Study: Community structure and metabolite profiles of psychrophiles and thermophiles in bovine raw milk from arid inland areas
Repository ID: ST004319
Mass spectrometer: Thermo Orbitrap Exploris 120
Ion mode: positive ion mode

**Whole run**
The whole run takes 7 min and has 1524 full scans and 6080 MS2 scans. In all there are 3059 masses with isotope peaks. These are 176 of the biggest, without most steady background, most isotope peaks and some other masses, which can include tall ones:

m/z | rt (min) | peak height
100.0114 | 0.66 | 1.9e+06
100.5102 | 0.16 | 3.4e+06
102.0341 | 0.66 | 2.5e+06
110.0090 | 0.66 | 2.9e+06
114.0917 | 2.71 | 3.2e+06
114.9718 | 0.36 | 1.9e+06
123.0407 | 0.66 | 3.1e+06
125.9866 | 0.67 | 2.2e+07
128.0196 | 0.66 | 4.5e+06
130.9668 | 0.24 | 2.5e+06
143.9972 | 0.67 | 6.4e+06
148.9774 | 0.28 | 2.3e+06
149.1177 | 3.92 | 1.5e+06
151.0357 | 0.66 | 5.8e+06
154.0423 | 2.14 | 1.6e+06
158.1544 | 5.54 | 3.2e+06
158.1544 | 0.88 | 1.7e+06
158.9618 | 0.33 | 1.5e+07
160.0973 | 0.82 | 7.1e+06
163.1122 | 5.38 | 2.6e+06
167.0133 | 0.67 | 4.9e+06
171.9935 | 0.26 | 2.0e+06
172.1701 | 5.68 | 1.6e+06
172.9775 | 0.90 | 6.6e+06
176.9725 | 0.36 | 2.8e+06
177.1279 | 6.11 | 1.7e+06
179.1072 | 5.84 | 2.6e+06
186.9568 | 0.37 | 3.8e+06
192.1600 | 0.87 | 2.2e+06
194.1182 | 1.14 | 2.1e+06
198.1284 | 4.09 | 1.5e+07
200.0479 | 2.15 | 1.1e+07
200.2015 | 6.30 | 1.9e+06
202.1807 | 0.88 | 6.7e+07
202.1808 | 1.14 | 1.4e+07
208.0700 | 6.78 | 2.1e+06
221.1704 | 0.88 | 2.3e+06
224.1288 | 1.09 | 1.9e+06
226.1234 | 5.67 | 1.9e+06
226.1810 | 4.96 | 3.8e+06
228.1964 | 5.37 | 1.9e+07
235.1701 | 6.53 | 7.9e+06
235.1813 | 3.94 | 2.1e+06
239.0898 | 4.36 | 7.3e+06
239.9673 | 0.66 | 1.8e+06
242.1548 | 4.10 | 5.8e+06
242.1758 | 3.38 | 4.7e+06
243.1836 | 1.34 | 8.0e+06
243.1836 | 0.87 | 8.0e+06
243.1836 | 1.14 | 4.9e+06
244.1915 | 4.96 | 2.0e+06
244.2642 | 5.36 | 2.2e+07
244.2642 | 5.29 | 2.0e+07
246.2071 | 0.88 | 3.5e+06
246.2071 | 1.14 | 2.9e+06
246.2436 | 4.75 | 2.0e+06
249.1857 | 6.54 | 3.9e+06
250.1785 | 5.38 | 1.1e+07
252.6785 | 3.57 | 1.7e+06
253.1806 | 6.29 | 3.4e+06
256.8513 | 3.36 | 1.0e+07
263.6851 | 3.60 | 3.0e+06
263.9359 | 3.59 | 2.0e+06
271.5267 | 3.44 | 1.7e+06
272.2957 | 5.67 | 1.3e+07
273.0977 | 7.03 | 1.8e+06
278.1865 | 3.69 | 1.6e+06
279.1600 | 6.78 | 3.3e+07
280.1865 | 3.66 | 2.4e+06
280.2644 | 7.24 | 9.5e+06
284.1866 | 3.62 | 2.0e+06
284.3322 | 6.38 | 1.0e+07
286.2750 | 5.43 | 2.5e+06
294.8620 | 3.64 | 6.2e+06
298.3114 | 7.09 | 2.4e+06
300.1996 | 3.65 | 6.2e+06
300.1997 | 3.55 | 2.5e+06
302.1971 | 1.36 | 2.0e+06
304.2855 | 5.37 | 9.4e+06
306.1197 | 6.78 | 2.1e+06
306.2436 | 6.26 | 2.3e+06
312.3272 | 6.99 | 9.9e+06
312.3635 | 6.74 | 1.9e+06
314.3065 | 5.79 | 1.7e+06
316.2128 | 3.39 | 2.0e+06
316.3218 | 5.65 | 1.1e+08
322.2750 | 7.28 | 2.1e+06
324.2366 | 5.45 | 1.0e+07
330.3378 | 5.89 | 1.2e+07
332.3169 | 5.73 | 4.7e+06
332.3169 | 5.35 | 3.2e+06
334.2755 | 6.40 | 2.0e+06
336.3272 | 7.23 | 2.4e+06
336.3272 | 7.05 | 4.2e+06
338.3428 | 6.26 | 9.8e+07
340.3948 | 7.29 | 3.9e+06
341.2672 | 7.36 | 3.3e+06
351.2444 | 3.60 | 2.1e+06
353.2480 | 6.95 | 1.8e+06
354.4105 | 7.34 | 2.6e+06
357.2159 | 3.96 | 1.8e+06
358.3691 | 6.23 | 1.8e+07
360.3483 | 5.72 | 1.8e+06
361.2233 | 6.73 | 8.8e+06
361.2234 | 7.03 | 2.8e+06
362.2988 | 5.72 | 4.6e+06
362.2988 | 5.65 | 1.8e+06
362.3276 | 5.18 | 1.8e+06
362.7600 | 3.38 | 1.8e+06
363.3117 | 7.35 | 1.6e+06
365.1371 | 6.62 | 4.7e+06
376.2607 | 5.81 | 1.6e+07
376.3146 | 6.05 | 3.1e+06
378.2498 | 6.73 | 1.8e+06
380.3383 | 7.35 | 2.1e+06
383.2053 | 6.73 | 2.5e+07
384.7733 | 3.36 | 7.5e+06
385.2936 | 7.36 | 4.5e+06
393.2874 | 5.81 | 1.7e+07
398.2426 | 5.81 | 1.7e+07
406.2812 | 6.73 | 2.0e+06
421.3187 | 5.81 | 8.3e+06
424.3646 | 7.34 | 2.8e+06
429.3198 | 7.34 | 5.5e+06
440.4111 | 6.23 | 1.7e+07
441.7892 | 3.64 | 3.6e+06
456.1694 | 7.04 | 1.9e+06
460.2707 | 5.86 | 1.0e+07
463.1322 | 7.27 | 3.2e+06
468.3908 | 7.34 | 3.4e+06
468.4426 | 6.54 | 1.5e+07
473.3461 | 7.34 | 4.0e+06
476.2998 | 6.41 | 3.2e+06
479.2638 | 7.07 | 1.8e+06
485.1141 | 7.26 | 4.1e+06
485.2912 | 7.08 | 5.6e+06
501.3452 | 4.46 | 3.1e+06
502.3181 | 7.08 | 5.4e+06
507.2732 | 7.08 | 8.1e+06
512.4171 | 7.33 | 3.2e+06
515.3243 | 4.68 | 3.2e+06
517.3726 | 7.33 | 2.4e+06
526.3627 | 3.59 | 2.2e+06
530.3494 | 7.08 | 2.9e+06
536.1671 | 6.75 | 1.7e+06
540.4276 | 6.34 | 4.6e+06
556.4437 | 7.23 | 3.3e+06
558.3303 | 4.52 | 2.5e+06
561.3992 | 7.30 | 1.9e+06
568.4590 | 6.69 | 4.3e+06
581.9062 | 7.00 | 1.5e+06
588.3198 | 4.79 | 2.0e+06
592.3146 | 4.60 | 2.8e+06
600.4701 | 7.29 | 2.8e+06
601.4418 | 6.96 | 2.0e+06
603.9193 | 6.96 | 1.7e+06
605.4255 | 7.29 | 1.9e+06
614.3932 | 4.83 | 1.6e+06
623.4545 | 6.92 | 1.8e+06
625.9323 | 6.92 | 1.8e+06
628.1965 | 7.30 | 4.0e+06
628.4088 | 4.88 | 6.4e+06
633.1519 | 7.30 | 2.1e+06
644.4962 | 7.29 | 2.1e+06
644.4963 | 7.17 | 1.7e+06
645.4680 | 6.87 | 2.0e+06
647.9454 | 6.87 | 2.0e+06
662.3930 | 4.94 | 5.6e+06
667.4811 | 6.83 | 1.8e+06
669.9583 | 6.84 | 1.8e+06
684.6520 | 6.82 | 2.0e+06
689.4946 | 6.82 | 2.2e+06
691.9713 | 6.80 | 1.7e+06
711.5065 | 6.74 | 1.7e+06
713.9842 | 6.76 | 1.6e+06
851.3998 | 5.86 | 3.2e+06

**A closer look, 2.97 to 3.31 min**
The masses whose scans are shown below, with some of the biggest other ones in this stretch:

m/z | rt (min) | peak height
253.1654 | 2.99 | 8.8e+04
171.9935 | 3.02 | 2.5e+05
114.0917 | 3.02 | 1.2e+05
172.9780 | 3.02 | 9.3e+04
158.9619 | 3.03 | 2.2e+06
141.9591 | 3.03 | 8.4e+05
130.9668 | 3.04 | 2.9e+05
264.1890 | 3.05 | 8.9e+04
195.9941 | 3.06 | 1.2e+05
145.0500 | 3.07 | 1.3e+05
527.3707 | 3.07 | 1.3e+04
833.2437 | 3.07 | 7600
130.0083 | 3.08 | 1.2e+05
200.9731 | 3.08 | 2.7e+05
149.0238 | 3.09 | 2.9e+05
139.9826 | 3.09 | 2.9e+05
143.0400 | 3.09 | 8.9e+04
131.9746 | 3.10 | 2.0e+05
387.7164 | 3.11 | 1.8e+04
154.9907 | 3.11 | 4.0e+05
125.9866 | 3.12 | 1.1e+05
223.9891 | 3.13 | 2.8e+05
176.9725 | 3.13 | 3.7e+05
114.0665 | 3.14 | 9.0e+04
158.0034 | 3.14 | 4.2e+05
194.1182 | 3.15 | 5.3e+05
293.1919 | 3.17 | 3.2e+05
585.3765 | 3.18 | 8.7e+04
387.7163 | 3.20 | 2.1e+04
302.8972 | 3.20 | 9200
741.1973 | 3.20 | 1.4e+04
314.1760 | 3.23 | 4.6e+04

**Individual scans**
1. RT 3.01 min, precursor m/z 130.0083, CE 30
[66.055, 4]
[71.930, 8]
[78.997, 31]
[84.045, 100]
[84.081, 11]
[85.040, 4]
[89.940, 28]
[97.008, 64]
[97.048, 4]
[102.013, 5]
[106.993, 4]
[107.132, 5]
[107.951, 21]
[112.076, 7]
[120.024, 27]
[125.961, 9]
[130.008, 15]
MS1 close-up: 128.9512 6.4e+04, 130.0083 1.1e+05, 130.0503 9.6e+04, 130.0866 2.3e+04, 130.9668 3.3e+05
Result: Reads as aluminium adduct ion (AlC3H5NO3+). Confidence 0.52. The spectrum may be mixed.

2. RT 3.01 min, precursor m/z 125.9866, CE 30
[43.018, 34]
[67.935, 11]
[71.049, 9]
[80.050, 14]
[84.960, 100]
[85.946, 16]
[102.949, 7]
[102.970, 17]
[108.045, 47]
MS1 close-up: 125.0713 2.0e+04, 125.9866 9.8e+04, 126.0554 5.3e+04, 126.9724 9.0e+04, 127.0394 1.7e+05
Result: Reads as inorganic or metal-containing ion. Confidence 0.80.

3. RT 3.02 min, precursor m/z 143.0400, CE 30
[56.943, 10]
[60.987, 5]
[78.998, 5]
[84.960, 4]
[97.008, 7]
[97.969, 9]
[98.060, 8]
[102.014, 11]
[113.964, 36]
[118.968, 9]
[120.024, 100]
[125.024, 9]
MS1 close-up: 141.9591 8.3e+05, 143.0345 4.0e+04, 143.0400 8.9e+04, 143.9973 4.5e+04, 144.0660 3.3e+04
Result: By mass alone: 98.060 C5H8NO+. No confident formula. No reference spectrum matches. The spectrum may be mixed.

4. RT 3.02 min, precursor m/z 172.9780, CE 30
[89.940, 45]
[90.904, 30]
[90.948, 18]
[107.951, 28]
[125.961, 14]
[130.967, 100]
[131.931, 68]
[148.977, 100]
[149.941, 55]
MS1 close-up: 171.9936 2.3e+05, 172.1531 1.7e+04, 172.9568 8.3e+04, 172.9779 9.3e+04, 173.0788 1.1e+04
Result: Reads as inorganic or metal-containing ion. Confidence 0.80. The spectrum may be mixed.

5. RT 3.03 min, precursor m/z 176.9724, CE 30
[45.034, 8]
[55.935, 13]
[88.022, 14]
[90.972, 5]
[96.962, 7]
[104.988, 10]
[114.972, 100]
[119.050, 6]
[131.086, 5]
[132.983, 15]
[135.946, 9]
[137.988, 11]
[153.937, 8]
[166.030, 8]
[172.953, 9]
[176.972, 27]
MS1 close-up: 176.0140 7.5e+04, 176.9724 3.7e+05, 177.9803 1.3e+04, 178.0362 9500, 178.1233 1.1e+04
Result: Reads as inorganic or metal-containing ion. Confidence 0.80.

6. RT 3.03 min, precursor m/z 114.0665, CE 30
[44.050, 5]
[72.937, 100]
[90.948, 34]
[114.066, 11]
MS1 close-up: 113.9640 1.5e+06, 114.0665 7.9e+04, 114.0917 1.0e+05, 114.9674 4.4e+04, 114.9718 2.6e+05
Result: Best ion formula, uncertain: C4H8N3O+. Some main peaks are unassigned, so the spectrum may be mixed. The spectrum may be mixed.

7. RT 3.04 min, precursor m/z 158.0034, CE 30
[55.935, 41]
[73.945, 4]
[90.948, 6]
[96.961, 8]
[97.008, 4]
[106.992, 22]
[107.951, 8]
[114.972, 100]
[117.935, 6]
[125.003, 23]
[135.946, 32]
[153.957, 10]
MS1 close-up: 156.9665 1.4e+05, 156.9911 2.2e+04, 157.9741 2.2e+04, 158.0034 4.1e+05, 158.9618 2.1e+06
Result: Reads as inorganic or metal-containing ion. Confidence 0.80.

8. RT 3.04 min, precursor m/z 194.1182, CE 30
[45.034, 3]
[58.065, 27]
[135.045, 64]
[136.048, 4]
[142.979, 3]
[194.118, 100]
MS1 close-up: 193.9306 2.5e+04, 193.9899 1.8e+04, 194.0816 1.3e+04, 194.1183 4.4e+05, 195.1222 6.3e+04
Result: [M]+ of C11H16NO2; best candidate, uncertain: (4-carboxyphenyl)methyl-trimethylazanium, C[N+](C)(C)Cc1ccc(C(=O)O)cc1. Confidence 0.55.
Chance of each structure for C11H16NO2 [M]+:
  55% (4-carboxyphenyl)methyl-trimethylazanium, C[N+](C)(C)Cc1ccc(C(=O)O)cc1
  6% (3-carboxyphenyl)methyl-trimethylazanium, C[N+](C)(C)Cc1cccc(C(=O)O)c1
  39% something else
Assigned peaks:
  m/z 45.034 C2H5O+
  m/z 58.065 C3H8N+
  m/z 135.045 C8H7O2+ (loss of C3H9N)
  m/z 194.118 precursor

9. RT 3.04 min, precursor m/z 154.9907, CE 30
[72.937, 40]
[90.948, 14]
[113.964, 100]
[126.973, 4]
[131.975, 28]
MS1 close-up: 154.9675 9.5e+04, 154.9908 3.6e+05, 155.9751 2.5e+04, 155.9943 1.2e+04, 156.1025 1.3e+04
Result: Reads as inorganic or metal-containing ion. Confidence 0.80.

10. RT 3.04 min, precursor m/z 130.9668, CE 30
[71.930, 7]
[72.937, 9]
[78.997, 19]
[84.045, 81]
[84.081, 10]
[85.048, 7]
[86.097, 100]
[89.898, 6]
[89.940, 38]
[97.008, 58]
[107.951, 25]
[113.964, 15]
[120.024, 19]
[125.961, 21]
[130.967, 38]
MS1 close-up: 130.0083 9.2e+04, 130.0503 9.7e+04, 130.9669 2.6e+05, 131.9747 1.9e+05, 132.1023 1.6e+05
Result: No confident formula. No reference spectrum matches.

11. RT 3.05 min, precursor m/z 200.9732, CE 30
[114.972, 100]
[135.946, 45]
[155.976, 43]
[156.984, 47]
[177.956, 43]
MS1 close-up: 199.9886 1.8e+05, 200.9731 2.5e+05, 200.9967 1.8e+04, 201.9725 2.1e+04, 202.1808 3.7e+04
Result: Reads as inorganic or metal-containing ion. Confidence 0.80.

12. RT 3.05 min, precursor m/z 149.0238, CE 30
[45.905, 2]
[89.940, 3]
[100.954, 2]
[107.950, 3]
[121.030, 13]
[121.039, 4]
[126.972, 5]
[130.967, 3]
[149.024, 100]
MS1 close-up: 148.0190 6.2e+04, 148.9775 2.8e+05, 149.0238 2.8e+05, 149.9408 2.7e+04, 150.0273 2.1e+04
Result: The ion is C8H5O3+. This scan alone may not settle the call. The spectrum may be mixed.

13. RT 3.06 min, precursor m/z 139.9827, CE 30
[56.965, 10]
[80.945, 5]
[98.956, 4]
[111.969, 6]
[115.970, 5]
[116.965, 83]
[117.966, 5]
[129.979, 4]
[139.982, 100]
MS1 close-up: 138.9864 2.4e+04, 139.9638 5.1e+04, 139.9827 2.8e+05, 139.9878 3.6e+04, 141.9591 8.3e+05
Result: Reads as inorganic or metal-containing ion. This scan alone may not settle the call. Confidence 0.78.

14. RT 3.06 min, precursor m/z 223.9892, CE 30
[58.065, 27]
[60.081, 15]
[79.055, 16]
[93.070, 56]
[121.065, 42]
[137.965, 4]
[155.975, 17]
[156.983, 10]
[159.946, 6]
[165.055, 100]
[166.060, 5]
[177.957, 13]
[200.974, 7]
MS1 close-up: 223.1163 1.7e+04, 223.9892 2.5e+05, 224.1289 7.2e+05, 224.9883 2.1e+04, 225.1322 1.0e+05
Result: No confident formula. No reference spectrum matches. The spectrum may be mixed.

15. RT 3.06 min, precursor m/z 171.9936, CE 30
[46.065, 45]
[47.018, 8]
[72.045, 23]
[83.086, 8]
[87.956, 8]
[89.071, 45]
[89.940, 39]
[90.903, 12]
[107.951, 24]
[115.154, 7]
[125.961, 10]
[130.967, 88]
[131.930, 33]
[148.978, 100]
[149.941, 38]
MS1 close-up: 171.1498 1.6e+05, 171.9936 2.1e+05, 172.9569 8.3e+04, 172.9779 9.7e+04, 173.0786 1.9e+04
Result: Reads as inorganic or metal-containing ion. Confidence 0.80.

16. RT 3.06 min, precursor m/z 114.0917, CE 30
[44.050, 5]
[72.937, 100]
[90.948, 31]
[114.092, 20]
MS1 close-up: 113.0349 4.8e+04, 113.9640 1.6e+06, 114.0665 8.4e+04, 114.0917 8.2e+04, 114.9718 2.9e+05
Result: Best ion formula, uncertain: C6H12NO+. Some main peaks are unassigned, so the spectrum may be mixed. The spectrum may be mixed.

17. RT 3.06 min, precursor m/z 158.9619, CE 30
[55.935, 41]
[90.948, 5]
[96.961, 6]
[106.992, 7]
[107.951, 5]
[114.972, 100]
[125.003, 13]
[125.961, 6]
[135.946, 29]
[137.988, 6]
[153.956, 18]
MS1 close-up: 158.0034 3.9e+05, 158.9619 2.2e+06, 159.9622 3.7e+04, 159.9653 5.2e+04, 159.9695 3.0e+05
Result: Reads as salt cluster ion. Confidence 0.80.

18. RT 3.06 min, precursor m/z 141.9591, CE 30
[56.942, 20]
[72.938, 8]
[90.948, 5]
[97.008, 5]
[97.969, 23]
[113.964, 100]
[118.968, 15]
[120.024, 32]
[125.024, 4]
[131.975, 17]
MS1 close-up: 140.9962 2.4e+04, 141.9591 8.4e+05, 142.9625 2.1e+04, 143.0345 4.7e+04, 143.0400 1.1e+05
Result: Reads as inorganic or metal-containing ion. Confidence 0.80.

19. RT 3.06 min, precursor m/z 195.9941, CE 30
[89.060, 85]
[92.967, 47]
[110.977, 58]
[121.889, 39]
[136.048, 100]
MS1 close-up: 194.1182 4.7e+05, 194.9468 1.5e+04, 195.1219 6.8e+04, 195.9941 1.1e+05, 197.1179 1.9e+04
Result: Reads as inorganic or metal-containing ion. This scan alone may not settle the call. Confidence 0.78.

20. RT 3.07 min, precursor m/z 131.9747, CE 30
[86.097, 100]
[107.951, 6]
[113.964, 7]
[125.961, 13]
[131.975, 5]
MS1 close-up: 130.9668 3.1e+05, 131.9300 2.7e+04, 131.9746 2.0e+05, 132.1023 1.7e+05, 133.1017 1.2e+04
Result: Reads as iron adduct ion (FeC2H6NO2+). This scan alone may not settle the call. Confidence 0.95. The spectrum may be mixed.

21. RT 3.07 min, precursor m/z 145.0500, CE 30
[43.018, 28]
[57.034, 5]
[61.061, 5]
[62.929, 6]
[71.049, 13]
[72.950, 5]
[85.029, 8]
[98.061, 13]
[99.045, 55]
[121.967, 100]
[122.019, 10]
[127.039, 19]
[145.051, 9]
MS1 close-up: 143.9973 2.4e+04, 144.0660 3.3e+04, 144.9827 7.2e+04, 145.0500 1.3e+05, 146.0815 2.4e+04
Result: The ion is C6H9O4+. Confidence 0.99.
Assigned peaks:
  m/z 43.018 C2H3O+
  m/z 57.034 C3H5O+ (loss of C3H4O3)
  m/z 71.049 C4H7O+ (loss of C2H2O3)
  m/z 85.029 C4H5O2+ (loss of C2H4O2)
  m/z 99.045 C5H7O2+ (loss of CH2O2)
  m/z 127.039 C6H7O3+ (loss of H2O)
  m/z 145.051 precursor

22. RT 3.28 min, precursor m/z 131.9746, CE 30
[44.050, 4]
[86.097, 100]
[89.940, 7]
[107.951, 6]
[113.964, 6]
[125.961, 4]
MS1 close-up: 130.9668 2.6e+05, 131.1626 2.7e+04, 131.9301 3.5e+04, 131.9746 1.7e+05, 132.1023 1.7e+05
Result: Reads as iron adduct ion (FeC2H6NO2+). This scan alone may not settle the call. Confidence 0.95. The spectrum may be mixed.

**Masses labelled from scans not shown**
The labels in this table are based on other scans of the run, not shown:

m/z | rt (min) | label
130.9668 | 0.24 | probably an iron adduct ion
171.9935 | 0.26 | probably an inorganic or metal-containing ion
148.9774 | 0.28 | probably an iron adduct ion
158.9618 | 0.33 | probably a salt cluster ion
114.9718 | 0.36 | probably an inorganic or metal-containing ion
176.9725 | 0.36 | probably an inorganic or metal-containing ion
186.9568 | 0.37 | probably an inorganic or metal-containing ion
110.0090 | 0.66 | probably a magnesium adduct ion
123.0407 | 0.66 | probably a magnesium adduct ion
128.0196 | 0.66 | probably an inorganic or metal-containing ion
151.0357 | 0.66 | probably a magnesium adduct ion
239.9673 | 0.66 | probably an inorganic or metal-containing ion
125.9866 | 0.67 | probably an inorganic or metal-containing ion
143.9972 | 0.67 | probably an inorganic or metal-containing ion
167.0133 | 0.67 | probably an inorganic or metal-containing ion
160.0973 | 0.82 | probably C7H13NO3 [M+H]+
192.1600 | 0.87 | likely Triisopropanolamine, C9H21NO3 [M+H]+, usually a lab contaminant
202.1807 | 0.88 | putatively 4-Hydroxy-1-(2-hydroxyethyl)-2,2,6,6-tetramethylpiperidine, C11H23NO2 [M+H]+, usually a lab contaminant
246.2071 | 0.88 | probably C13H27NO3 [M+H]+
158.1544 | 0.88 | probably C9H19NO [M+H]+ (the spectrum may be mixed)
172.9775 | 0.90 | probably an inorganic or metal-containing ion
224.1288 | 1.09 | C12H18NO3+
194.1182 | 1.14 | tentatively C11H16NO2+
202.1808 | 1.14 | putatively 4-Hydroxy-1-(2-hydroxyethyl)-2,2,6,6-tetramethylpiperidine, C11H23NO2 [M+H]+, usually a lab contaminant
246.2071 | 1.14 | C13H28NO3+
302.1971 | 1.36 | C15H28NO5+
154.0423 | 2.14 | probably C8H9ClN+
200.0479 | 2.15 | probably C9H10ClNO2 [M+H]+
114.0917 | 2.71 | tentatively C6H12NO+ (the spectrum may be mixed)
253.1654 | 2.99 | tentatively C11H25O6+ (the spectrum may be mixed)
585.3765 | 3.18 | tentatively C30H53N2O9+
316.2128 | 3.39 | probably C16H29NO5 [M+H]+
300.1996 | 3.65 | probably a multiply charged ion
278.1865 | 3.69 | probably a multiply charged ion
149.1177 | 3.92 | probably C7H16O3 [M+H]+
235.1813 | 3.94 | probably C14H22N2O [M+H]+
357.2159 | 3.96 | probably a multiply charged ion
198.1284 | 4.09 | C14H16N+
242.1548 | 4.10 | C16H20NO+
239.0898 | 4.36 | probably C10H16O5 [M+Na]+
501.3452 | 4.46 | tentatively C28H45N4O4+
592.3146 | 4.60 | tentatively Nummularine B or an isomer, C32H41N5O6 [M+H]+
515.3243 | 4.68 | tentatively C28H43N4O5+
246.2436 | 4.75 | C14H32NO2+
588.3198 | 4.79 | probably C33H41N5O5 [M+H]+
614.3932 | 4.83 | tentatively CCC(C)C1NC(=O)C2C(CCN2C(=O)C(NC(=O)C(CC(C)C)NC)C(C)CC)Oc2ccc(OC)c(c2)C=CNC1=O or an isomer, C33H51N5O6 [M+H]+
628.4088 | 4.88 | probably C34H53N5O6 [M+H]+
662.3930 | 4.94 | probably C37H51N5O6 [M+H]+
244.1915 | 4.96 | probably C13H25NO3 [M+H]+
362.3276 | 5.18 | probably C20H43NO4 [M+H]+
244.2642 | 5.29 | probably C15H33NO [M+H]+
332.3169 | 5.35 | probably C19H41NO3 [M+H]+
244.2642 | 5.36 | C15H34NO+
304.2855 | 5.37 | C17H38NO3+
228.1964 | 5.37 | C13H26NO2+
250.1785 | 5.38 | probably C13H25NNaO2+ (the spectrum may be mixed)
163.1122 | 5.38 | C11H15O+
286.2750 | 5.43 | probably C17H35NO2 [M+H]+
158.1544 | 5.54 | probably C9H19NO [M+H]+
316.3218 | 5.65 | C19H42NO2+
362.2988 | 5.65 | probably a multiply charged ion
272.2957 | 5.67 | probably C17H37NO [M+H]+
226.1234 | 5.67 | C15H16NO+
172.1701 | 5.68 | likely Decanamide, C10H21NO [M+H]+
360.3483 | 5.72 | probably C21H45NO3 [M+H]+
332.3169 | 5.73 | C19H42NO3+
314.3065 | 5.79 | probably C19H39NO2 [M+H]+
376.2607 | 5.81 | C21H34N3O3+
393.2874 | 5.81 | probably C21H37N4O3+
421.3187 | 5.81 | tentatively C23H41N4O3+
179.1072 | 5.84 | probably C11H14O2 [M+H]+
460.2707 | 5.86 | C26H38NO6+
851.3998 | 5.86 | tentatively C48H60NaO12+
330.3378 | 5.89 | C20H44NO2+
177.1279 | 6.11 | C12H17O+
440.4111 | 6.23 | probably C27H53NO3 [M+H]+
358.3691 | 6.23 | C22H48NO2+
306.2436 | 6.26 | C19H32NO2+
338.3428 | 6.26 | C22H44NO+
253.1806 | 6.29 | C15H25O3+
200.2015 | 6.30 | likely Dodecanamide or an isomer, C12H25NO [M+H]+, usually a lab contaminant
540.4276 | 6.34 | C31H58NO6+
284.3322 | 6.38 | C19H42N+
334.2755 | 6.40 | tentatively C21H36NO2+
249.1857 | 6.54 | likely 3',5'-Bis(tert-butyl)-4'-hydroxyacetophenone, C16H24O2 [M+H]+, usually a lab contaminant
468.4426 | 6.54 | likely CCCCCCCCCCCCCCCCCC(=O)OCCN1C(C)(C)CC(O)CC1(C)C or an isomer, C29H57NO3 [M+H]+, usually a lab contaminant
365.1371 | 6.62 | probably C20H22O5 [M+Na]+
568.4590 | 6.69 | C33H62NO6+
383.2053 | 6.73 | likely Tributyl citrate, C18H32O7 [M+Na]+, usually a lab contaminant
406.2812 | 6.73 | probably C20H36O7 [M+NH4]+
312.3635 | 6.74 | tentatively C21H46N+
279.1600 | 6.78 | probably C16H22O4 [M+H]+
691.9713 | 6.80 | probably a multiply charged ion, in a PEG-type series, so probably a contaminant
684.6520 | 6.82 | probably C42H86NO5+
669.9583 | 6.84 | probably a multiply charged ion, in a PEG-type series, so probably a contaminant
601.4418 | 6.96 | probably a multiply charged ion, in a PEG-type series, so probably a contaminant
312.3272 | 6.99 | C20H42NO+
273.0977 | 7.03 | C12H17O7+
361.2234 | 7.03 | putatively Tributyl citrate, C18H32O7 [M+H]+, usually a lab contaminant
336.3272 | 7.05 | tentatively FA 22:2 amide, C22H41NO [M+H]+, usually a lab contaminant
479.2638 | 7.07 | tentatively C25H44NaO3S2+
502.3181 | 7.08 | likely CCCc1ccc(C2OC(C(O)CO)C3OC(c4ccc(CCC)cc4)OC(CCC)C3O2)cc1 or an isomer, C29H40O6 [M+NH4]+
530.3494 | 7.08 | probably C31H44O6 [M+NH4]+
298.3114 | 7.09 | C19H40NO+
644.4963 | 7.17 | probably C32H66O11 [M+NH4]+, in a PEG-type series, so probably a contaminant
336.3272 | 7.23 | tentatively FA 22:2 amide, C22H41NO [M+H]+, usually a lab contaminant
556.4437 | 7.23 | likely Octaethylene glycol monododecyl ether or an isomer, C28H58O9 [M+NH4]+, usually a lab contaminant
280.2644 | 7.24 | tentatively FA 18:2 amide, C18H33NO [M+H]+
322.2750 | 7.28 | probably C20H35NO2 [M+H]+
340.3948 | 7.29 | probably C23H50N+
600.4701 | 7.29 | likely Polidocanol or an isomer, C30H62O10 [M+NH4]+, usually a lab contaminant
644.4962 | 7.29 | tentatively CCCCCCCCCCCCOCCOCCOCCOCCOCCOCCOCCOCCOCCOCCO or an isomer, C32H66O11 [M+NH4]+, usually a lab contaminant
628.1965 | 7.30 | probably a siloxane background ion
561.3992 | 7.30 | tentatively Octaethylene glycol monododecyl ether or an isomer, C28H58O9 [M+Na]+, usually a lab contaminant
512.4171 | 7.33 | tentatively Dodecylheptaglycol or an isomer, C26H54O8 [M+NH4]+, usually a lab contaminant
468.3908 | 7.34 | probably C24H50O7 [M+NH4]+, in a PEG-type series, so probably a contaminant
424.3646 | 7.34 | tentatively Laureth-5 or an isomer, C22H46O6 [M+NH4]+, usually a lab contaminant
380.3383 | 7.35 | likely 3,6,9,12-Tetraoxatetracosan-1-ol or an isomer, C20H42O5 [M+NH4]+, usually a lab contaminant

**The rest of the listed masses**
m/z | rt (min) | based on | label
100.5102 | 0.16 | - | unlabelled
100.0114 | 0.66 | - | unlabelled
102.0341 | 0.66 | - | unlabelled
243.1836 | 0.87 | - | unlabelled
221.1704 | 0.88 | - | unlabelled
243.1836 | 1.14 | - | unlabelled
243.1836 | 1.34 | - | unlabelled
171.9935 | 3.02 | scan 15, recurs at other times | probably an inorganic or metal-containing ion (perhaps background, or a peak's tail)
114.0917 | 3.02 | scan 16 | tentatively C6H12NO+ (the spectrum may be mixed)
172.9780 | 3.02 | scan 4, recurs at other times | probably an inorganic or metal-containing ion (perhaps background, or a peak's tail)
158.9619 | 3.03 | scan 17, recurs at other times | probably a salt cluster ion (perhaps background, or a peak's tail)
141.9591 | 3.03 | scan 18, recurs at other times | probably an inorganic or metal-containing ion (perhaps background, or a peak's tail)
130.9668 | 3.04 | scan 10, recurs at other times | unlabelled (perhaps background, or a peak's tail)
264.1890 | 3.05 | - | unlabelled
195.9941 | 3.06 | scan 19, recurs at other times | probably an inorganic or metal-containing ion (perhaps background, or a peak's tail)
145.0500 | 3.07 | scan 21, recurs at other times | C6H9O4+ (perhaps background, or a peak's tail)
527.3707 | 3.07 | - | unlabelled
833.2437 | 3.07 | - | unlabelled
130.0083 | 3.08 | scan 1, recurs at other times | probably an aluminium adduct ion (perhaps background, or a peak's tail)
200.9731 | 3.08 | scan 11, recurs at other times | probably an inorganic or metal-containing ion (perhaps background, or a peak's tail)
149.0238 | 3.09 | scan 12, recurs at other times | probably C8H5O3+ (the spectrum may be mixed) (perhaps background, or a peak's tail)
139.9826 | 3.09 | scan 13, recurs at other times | probably an inorganic or metal-containing ion (perhaps background, or a peak's tail)
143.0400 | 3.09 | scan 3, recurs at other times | unlabelled (perhaps background, or a peak's tail)
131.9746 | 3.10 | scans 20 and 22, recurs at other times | probably an iron adduct ion (perhaps background, or a peak's tail)
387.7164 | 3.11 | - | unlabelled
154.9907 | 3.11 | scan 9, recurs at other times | probably an inorganic or metal-containing ion (perhaps background, or a peak's tail)
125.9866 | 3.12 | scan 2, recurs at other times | probably an inorganic or metal-containing ion (perhaps background, or a peak's tail)
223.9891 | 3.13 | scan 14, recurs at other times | unlabelled (perhaps background, or a peak's tail)
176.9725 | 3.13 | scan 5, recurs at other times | probably an inorganic or metal-containing ion (perhaps background, or a peak's tail)
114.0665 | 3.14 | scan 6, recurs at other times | tentatively C4H8N3O+ (the spectrum may be mixed) (perhaps background, or a peak's tail)
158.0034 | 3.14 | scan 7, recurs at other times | probably an inorganic or metal-containing ion (perhaps background, or a peak's tail)
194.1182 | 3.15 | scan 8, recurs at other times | tentatively (4-carboxyphenyl)methyl-trimethylazanium, C11H16NO2 [M]+, usually a lab contaminant (perhaps background, or a peak's tail)
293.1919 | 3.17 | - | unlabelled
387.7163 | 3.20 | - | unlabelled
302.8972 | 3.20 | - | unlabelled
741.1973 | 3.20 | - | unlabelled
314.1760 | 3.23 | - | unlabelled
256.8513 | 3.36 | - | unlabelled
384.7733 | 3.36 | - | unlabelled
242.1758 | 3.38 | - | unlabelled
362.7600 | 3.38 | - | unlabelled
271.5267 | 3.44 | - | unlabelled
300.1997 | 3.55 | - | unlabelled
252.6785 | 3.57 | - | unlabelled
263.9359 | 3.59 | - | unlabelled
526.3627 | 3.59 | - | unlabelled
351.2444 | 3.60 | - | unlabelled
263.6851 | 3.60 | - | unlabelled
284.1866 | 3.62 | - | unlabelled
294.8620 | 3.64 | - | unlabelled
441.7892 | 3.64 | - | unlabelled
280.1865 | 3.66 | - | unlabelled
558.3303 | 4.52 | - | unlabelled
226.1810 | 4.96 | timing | probably [M+H-H2O]+ of the molecule that gives 244.1915 (C13H25NO3)
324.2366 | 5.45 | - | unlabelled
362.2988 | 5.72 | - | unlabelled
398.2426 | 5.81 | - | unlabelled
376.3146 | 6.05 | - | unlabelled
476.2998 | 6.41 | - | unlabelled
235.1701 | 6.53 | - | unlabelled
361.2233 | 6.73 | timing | probably [M+H]+ of the molecule that gives 383.2053 (likely Tributyl citrate), usually a lab contaminant
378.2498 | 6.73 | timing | probably [M+NH4]+ of the molecule that gives 383.2053 (likely Tributyl citrate), usually a lab contaminant
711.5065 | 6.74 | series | probably a PEG-type polymer or detergent, in a series 44.026 Da apart in neutral mass
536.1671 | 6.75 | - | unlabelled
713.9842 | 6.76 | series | probably a PEG-type polymer or detergent, in a series 44.026 Da apart in neutral mass
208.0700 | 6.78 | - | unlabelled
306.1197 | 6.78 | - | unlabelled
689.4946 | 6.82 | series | probably a PEG-type polymer or detergent, in a series 44.026 Da apart in neutral mass
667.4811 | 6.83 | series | probably a PEG-type polymer or detergent, in a series 44.026 Da apart in neutral mass
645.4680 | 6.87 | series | probably a PEG-type polymer or detergent, in a series 44.026 Da apart in neutral mass
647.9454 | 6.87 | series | probably a PEG-type polymer or detergent, in a series 44.026 Da apart in neutral mass
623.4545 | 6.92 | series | probably a PEG-type polymer or detergent, in a series 44.026 Da apart in neutral mass
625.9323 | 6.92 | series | probably a PEG-type polymer or detergent, in a series 44.026 Da apart in neutral mass
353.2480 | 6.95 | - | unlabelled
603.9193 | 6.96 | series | probably a PEG-type polymer or detergent, in a series 44.026 Da apart in neutral mass
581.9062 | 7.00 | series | probably a PEG-type polymer or detergent, in a series 44.026 Da apart in neutral mass
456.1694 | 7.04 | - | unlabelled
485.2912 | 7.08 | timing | probably [M+H]+ of the molecule that gives 502.3181 (C29H40O6)
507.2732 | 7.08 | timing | probably [M+Na]+ of the molecule that gives 502.3181 (C29H40O6)
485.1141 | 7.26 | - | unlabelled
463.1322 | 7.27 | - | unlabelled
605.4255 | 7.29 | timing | probably [M+Na]+ of the molecule that gives 600.4701 (likely Polidocanol or an isomer), usually a lab contaminant
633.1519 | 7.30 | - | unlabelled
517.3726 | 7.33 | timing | probably [M+Na]+ of the molecule that gives 512.4171 (tentatively Dodecylheptaglycol or an isomer), usually a lab contaminant
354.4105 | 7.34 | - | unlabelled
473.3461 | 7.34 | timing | probably [M+Na]+ of the molecule that gives 468.3908 (C24H50O7), in a PEG-type series, so probably a contaminant
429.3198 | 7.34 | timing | probably [M+Na]+ of the molecule that gives 424.3646 (tentatively Laureth-5 or an isomer), usually a lab contaminant
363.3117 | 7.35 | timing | probably [M+H]+ of the molecule that gives 380.3383 (likely 3,6,9,12-Tetraoxatetracosan-1-ol or an isomer), usually a lab contaminant
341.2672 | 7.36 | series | probably a PEG-type polymer or detergent, in a series 44.026 Da apart in neutral mass
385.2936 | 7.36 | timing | probably [M+Na]+ of the molecule that gives 380.3383 (likely 3,6,9,12-Tetraoxatetracosan-1-ol or an isomer), usually a lab contaminant

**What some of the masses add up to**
- At 4.96 min, 2 masses probably come from one molecule, C13H25NO3: 244.1915 [M+H]+ and 226.1810 [M+H-H2O]+.
- At 6.73 min, 3 masses probably come from one molecule, likely Tributyl citrate (C18H32O7), usually a lab contaminant: 383.2053 [M+Na]+, 361.2233 [M+H]+ and 378.2498 [M+NH4]+.
- At 7.08 min, 3 masses probably come from one molecule, likely CCCc1ccc(C2OC(C(O)CO)C3OC(c4ccc(CCC)cc4)OC(CCC)C3O2)cc1 or an isomer (C29H40O6): 502.3181 [M+NH4]+, 485.2912 [M+H]+ and 507.2732 [M+Na]+.
- At 7.29 min, 2 masses probably come from one molecule, likely Polidocanol or an isomer (C30H62O10), usually a lab contaminant: 600.4701 [M+NH4]+ and 605.4255 [M+Na]+.
- At 7.33 min, 2 masses probably come from one molecule, tentatively Dodecylheptaglycol or an isomer (C26H54O8), usually a lab contaminant: 512.4171 [M+NH4]+ and 517.3726 [M+Na]+.
- At 7.34 min, 2 masses probably come from one molecule, C24H50O7, in a PEG-type series, so probably a contaminant: 468.3908 [M+NH4]+ and 473.3461 [M+Na]+.
- At 7.34 min, 2 masses probably come from one molecule, tentatively Laureth-5 or an isomer (C22H46O6), usually a lab contaminant: 424.3646 [M+NH4]+ and 429.3198 [M+Na]+.
- At 7.35 min, 3 masses probably come from one molecule, likely 3,6,9,12-Tetraoxatetracosan-1-ol or an isomer (C20H42O5), usually a lab contaminant: 380.3383 [M+NH4]+, 363.3117 [M+H]+ and 385.2936 [M+Na]+.